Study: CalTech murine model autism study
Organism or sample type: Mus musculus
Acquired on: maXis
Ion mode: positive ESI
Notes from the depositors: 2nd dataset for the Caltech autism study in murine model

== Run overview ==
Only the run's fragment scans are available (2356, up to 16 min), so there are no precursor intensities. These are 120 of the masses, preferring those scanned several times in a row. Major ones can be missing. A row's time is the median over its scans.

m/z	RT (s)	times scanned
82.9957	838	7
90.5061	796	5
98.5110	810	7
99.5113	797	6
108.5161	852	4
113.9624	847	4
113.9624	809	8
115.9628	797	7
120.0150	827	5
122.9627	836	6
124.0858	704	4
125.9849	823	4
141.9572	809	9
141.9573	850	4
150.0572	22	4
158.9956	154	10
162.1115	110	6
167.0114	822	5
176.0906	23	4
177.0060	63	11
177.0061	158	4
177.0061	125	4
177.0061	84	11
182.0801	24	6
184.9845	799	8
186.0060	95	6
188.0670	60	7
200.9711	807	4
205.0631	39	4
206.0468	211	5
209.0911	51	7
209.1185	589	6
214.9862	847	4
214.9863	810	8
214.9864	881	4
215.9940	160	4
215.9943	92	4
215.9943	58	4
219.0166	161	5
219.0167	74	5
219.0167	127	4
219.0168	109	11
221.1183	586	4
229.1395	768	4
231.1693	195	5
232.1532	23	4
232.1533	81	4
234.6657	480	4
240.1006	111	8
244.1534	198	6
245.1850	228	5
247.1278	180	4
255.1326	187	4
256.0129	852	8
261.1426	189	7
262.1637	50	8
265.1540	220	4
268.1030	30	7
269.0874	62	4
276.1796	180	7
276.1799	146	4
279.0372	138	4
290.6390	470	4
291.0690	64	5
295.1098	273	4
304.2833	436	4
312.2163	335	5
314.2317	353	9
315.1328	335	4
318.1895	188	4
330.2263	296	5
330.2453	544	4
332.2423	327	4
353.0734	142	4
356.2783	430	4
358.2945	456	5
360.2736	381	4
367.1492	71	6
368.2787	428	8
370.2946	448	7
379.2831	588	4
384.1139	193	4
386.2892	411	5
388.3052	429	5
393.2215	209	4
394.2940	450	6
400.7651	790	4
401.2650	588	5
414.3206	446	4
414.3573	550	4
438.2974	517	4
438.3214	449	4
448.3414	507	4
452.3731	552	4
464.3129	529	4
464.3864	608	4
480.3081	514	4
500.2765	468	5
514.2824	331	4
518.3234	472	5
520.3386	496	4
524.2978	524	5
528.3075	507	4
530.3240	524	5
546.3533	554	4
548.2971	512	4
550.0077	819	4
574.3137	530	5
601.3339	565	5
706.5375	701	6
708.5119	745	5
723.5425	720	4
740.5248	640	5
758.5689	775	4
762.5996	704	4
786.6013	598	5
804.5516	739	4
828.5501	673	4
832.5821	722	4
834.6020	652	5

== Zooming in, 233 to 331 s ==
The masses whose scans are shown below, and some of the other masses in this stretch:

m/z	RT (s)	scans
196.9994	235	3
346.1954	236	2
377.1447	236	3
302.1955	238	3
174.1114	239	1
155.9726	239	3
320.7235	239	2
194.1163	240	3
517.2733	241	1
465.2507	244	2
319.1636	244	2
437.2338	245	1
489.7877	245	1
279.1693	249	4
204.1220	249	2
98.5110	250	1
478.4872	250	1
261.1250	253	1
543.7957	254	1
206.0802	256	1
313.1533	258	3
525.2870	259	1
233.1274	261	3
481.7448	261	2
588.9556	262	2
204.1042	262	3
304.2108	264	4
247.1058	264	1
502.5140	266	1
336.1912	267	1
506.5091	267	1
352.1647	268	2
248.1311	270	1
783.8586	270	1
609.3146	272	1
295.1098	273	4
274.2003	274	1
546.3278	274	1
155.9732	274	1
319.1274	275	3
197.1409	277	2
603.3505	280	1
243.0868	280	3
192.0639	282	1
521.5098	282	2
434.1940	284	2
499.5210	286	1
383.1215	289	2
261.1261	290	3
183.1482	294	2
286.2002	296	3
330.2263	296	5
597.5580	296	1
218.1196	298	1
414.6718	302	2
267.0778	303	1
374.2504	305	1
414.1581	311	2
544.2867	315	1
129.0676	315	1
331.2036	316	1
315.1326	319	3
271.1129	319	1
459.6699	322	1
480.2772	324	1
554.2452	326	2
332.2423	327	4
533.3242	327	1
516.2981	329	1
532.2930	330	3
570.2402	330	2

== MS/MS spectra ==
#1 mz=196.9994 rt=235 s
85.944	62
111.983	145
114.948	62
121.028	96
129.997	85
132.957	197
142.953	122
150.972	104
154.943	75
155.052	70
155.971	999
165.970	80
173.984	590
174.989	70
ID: Reads as inorganic or metal-containing ion.

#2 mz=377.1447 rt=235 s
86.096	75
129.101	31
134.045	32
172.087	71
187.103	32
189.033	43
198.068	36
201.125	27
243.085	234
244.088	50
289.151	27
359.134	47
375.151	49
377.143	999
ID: [M+H]+ of C17H20N4O6, probably Riboflavin, Cc1cc2nc3c(=O)[nH]c(=O)nc-3n(CC(O)C(O)C(O)CO)c2cc1C. Likely class: Pteridines and derivatives.
Chance of each structure for C17H20N4O6 [M+H]+:
0.78 Riboflavin, Cc1cc2nc3c(=O)[nH]c(=O)nc-3n(CC(O)C(O)C(O)CO)c2cc1C
0.06 Cc1cc2nc3[nH]c(=O)n(CC(O)C(O)C(O)CO)c(=O)c3nc2cc1C
0.04 Cc1cccc2c1nc1c(=O)n(C)c(=O)nc-1n2CC(O)C(O)C(O)CO
0.04 Cc1cc2nc(-c3nnco3)c(=O)n(CC(O)C(O)C(O)CO)c2cc1C
0.08 not listed
Peak formulas, by exact mass:
86.096 C5H12N+
129.101 C6H13N2O+
172.087 C10H10N3+
201.125 C12H15N3+•
289.151 C16H21N2O3+
359.134 C17H19N4O5+
377.143 precursor

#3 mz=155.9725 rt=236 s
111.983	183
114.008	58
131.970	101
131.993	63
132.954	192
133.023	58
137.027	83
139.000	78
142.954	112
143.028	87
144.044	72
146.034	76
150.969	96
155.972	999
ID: Reads as inorganic or metal-containing ion. This scan alone may not settle the call.

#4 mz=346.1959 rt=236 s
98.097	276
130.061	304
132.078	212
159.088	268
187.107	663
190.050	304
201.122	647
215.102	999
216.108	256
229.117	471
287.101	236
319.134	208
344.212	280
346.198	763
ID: Ranked ion formulas (unconfirmed): C15H28N3O6+ 0.09.

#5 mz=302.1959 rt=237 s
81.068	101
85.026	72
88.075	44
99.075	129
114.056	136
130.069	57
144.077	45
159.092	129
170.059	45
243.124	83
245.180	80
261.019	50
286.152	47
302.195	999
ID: Ion formula probably C15H28NO5+. This scan alone may not settle the call.

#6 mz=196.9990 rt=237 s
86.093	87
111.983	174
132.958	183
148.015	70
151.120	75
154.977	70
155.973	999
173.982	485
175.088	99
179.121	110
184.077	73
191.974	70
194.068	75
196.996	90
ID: Reads as inorganic or metal-containing ion.

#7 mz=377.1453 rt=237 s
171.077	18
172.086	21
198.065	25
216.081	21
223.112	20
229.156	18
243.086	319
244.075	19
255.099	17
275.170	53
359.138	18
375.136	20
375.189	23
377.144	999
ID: [M+H]+ of C17H20N4O6, probably Riboflavin, Cc1cc2nc3c(=O)[nH]c(=O)nc-3n(CC(O)C(O)C(O)CO)c2cc1C.
Chance of each structure for C17H20N4O6 [M+H]+:
0.78 Riboflavin, Cc1cc2nc3c(=O)[nH]c(=O)nc-3n(CC(O)C(O)C(O)CO)c2cc1C
0.06 Cc1cc2nc3[nH]c(=O)n(CC(O)C(O)C(O)CO)c(=O)c3nc2cc1C
0.05 Cc1ccc2c(nc3c(=O)[nH]c(=O)nc-3n2CC(O)C(O)C(O)CO)c1C
0.11 not listed
Peak formulas, by exact mass:
172.086 C10H10N3+
198.065 C11H8N3O+
377.144 precursor

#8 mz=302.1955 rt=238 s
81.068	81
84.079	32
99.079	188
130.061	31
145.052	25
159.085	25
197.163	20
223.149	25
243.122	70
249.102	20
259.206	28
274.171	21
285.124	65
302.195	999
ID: Ion formula probably C15H28NO5+.
Peak formulas, by exact mass:
81.068 C6H9+
99.079 C6H11O+
145.052 C9H7NO+•
243.122 C12H19O5+
302.195 precursor

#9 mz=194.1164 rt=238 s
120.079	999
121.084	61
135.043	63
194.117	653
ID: Ion formula C11H16NO2+; adduct and structure open. This scan alone may not settle the call.
Peak formulas, by exact mass:
120.079 C8H10N+
135.043 C8H7O2+
194.117 precursor

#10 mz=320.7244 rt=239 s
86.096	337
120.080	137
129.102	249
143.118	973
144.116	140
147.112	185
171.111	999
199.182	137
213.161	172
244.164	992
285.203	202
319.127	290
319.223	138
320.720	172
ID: By mass alone: 120.080 C8H10N+, 86.096 C5H12N+. Often a marker: 86.096 (leucine or isoleucine immonium); isomers are possible.

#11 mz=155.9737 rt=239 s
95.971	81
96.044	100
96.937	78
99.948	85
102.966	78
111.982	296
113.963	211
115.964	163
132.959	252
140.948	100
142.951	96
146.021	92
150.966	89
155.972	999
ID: Reads as inorganic or metal-containing ion. This scan alone may not settle the call.

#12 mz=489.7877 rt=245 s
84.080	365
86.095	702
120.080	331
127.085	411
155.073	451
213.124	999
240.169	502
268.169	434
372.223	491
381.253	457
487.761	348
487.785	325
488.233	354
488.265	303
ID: By mass alone: 120.080 C8H10N+, 86.095 C5H12N+, 84.080 C5H10N+. Often a marker: 120.080 (phenylalanine immonium), 86.095 (leucine or isoleucine immonium), 84.080 (lysine or pipecolate immonium); isomers are possible.

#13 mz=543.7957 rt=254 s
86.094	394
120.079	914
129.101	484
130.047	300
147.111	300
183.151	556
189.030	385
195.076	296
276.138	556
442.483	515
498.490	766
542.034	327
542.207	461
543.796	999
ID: By mass alone: 147.111 C6H15N2O2+, 120.079 C8H10N+. Often a marker: 120.079 (phenylalanine immonium); isomers are possible.

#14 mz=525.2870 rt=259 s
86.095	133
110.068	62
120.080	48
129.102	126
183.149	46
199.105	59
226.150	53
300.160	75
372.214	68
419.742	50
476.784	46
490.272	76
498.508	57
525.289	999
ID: By mass alone: 129.102 C6H13N2O+, 120.080 C8H10N+, 86.095 C5H12N+. Often a marker: 120.080 (phenylalanine immonium), 86.095 (leucine or isoleucine immonium); isomers are possible.

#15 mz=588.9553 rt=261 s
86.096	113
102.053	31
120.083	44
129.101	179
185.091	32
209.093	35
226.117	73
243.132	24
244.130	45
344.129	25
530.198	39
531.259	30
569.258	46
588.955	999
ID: By mass alone: 102.053 C4H8NO2+, 86.096 C5H12N+. Often a marker: 86.096 (leucine or isoleucine immonium); isomers are possible.

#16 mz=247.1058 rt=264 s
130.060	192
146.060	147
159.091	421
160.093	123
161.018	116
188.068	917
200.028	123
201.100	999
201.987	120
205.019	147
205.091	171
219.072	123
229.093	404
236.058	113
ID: Tentatively N-Acetyltryptophan, CC(=O)NC(Cc1c[nH]c2ccccc12)C(=O)O (C13H14N2O3, [M+H]+).
Chance of each structure for C13H14N2O3 [M+H]+:
0.58 N-Acetyltryptophan, CC(=O)NC(Cc1c[nH]c2ccccc12)C(=O)O
0.03 O=C(O)C(Cc1c[nH]c2ccccc12)N=CCO
0.39 not listed
Peak formulas, by exact mass:
159.091 C10H11N2+
188.068 C11H10NO2+
201.100 C12H13N2O+

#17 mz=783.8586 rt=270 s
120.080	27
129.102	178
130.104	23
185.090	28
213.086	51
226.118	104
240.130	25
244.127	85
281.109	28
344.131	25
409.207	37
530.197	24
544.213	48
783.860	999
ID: By mass alone: 129.102 C6H13N2O+, 120.080 C8H10N+. Often a marker: 120.080 (phenylalanine immonium); isomers are possible.

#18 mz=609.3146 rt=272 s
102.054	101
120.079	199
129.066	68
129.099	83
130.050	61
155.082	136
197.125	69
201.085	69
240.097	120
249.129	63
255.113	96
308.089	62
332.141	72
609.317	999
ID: By mass alone: 130.050 C5H8NO3+, 102.054 C4H8NO2+.

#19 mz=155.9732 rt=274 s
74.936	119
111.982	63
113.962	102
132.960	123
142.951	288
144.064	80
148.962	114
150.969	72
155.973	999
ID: Precursor loses C2H2O to 113.962, CO2 to 111.982.

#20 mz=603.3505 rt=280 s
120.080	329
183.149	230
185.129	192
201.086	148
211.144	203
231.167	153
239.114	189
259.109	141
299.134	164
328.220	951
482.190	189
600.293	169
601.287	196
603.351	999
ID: By mass alone: 120.080 C8H10N+. Often a marker: 120.080 (phenylalanine immonium); isomers are possible.

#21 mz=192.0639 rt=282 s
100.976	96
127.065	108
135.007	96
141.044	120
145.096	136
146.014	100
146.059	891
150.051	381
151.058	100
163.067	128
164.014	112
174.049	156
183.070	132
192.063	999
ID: Ion formula probably C10H10NO3+.

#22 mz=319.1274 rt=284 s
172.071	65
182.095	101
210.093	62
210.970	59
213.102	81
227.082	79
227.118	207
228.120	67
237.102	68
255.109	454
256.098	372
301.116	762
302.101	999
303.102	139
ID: Ion C16H19N2O5+, likely [M+H]+ of C16H18N2O5; structure open. This scan alone may not settle the call.
Chance of each structure for C16H18N2O5 [M+H]+:
0.17 C=CC1=C(C)C(=O)NC1(O)C=C1NC(=O)C(CCC(=O)O)=C1C
0.07 C=CC1=C(C)C(=O)NC1=CC1(O)NC(=O)C(CCC(=O)O)=C1C
0.05 C=CC1=C(C)C(O)(C=C2NC(=O)C(CCC(=O)O)=C2C)NC1=O
0.71 not listed
Peak formulas, by exact mass:
182.095 C13H12N+
237.102 C15H13N2O+
255.109 C15H15N2O2+
301.116 C16H17N2O4+
302.101 C16H16NO5+

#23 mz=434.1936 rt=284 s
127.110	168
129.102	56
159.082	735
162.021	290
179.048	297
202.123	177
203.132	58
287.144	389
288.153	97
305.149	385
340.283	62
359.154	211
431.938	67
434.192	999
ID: Ranked ion formulas (unconfirmed): C18H32N3O7S+ 0.30. Precursor loses C5H7NO3 to 305.149. By mass alone: 129.102 C6H13N2O+.

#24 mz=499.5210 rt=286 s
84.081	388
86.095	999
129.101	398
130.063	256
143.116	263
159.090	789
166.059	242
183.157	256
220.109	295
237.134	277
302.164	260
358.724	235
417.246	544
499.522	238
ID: By mass alone: 86.095 C5H12N+, 84.081 C5H10N+. Often a marker: 86.095 (leucine or isoleucine immonium), 84.081 (lysine or pipecolate immonium); isomers are possible.

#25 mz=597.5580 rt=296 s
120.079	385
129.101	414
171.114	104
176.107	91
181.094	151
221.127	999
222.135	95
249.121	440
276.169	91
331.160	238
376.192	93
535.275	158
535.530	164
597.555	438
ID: Ranked ion formulas (unconfirmed): C36H73N2O4+ 0.12.

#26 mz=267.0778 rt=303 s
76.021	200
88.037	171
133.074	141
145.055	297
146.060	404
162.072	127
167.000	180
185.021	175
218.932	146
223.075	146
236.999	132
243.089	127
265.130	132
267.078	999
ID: Ion formula probably C12H15N2O3S+. This scan alone may not settle the call.

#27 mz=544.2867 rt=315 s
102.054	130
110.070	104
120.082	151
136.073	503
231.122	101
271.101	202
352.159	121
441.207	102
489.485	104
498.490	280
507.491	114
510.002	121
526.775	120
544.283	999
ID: By mass alone: 102.054 C4H8NO2+.

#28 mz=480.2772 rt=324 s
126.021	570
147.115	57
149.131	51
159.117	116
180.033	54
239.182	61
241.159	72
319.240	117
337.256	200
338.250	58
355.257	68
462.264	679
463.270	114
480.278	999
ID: Tentatively taurohyocholic acid, CC(CCC(=O)NCCS(=O)(=O)O)C1CCC2C3C(O)C(O)C4CC(O)CCC4(C)C3CCC12C or a related isomer (C26H45NO7S, [M+H-2H2O]+). Likely class: Steroids and steroid derivatives.
Chance of each structure for C26H45NO7S [M+H-2H2O]+:
0.22 taurohyocholic acid, CC(CCC(=O)NCCS(=O)(=O)O)C1CCC2C3C(O)C(O)C4CC(O)CCC4(C)C3CCC12C
0.78 not listed
Peak formulas, by exact mass:
126.021 C2H8NO3S+
149.131 C11H17+
239.182 C15H27S+
241.159 C17H21O+
319.240 C24H31+
338.250 C20H36NOS+
462.264 C26H40NO4S+
480.278 precursor

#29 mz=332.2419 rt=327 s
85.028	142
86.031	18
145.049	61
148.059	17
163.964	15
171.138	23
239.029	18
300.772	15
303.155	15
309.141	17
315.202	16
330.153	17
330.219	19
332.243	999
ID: Ion formula probably C17H34NO5+.
Peak formulas, by exact mass:
85.028 C4H5O2+
145.049 C6H9O4+
148.059 C5H10NO4+
332.243 precursor

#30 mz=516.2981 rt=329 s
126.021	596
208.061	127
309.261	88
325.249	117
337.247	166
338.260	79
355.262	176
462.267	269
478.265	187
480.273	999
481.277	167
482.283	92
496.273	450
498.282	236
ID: Appears at about the same time as scan 28, and the two masses fit one molecule, C26H45NO7S, as [M+H-2H2O]+ there and [M+H]+ here. [M+H]+ of C26H45NO7S; probably taurohyocholic acid, CC(CCC(=O)NCCS(=O)(=O)O)C1CCC2C3C(O)C(O)C4CC(O)CCC4(C)C3CCC12C or a near isomer. Likely class: Steroids and steroid derivatives.
Chance of each structure for C26H45NO7S [M+H]+:
0.15 taurohyocholic acid, CC(CCC(=O)NCCS(=O)(=O)O)C1CCC2C3C(O)C(O)C4CC(O)CCC4(C)C3CCC12C
0.05 CC(CCC(=O)NCCS(=O)(=O)O)C1CCC2C3CC(O)C4CC(O)CCC4(C)C3CC(O)C12C
0.03 CC(CCC(=O)NCCS(=O)(=O)O)C1CCC2C3(O)CCC4CC(O)CCC4(C)C3CC(O)C12C
0.77 not listed
Peak formulas, by exact mass:
126.021 C2H8NO3S+
325.249 C23H33O+
355.262 C24H35O2+
480.273 C26H42NO5S+
498.282 C26H44NO6S+

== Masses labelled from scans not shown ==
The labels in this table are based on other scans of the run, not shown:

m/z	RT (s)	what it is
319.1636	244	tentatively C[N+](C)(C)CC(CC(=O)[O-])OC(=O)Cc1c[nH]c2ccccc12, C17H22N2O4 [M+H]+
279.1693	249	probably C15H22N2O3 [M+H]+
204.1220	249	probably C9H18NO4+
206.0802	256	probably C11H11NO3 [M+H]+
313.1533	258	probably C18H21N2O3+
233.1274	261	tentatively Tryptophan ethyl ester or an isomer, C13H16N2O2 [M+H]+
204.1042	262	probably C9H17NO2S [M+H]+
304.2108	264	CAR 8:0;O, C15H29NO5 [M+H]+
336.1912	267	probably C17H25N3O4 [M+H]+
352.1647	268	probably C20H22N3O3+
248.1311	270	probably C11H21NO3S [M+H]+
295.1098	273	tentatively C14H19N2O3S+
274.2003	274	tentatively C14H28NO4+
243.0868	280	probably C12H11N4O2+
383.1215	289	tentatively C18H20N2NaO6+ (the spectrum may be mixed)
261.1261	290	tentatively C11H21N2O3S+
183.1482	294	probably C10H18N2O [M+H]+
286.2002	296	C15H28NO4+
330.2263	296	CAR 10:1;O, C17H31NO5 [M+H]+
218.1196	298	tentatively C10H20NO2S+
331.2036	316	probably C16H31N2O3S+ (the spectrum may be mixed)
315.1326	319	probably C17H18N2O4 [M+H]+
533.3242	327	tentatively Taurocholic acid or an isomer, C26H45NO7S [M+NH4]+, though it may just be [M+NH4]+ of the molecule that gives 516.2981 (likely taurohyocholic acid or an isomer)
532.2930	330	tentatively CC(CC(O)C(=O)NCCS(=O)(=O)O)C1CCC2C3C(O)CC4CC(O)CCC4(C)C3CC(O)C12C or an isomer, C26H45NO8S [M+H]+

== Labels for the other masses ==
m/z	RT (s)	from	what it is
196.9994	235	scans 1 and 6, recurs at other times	probably an inorganic or metal-containing ion (perhaps background, or a peak's tail)
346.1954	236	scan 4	unknown
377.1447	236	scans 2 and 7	likely Riboflavin, C17H20N4O6 [M+H]+
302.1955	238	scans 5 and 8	tentatively C15H28NO5+
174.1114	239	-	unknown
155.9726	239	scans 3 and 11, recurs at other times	probably an inorganic or metal-containing ion (perhaps background, or a peak's tail)
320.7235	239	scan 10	unknown
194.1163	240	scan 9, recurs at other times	probably C11H16NO2+ (perhaps background, or a peak's tail)
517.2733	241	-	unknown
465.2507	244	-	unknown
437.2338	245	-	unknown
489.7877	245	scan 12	unknown
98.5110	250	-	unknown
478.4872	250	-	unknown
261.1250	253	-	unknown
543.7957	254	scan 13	unknown
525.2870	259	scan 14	unknown
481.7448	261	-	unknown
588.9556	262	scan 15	unknown
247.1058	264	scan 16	tentatively N-Acetyltryptophan, C13H14N2O3 [M+H]+
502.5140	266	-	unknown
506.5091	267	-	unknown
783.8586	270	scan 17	unknown
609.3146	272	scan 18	unknown
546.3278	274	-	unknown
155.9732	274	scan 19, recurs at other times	unknown (perhaps background, or a peak's tail)
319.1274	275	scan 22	probably C16H18N2O5 [M+H]+
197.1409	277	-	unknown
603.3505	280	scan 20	unknown
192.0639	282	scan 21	tentatively C10H10NO3+
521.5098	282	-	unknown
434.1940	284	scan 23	unknown
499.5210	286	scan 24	unknown
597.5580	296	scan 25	unknown
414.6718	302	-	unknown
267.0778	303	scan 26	tentatively C12H15N2O3S+
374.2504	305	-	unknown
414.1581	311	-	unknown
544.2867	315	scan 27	unknown
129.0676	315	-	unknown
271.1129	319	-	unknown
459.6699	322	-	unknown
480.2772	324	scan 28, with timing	probably [M+H-2H2O]+ of the molecule that gives 516.2981 (likely taurohyocholic acid or an isomer)
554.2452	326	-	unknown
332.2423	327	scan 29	tentatively C17H34NO5+
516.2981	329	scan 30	likely taurohyocholic acid or an isomer, C26H45NO7S [M+H]+
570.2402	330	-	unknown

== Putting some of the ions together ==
- At 329 s, 2 masses probably come from one molecule, likely taurohyocholic acid or an isomer (C26H45NO7S): 516.2981 [M+H]+ and 480.2772 [M+H-2H2O]+.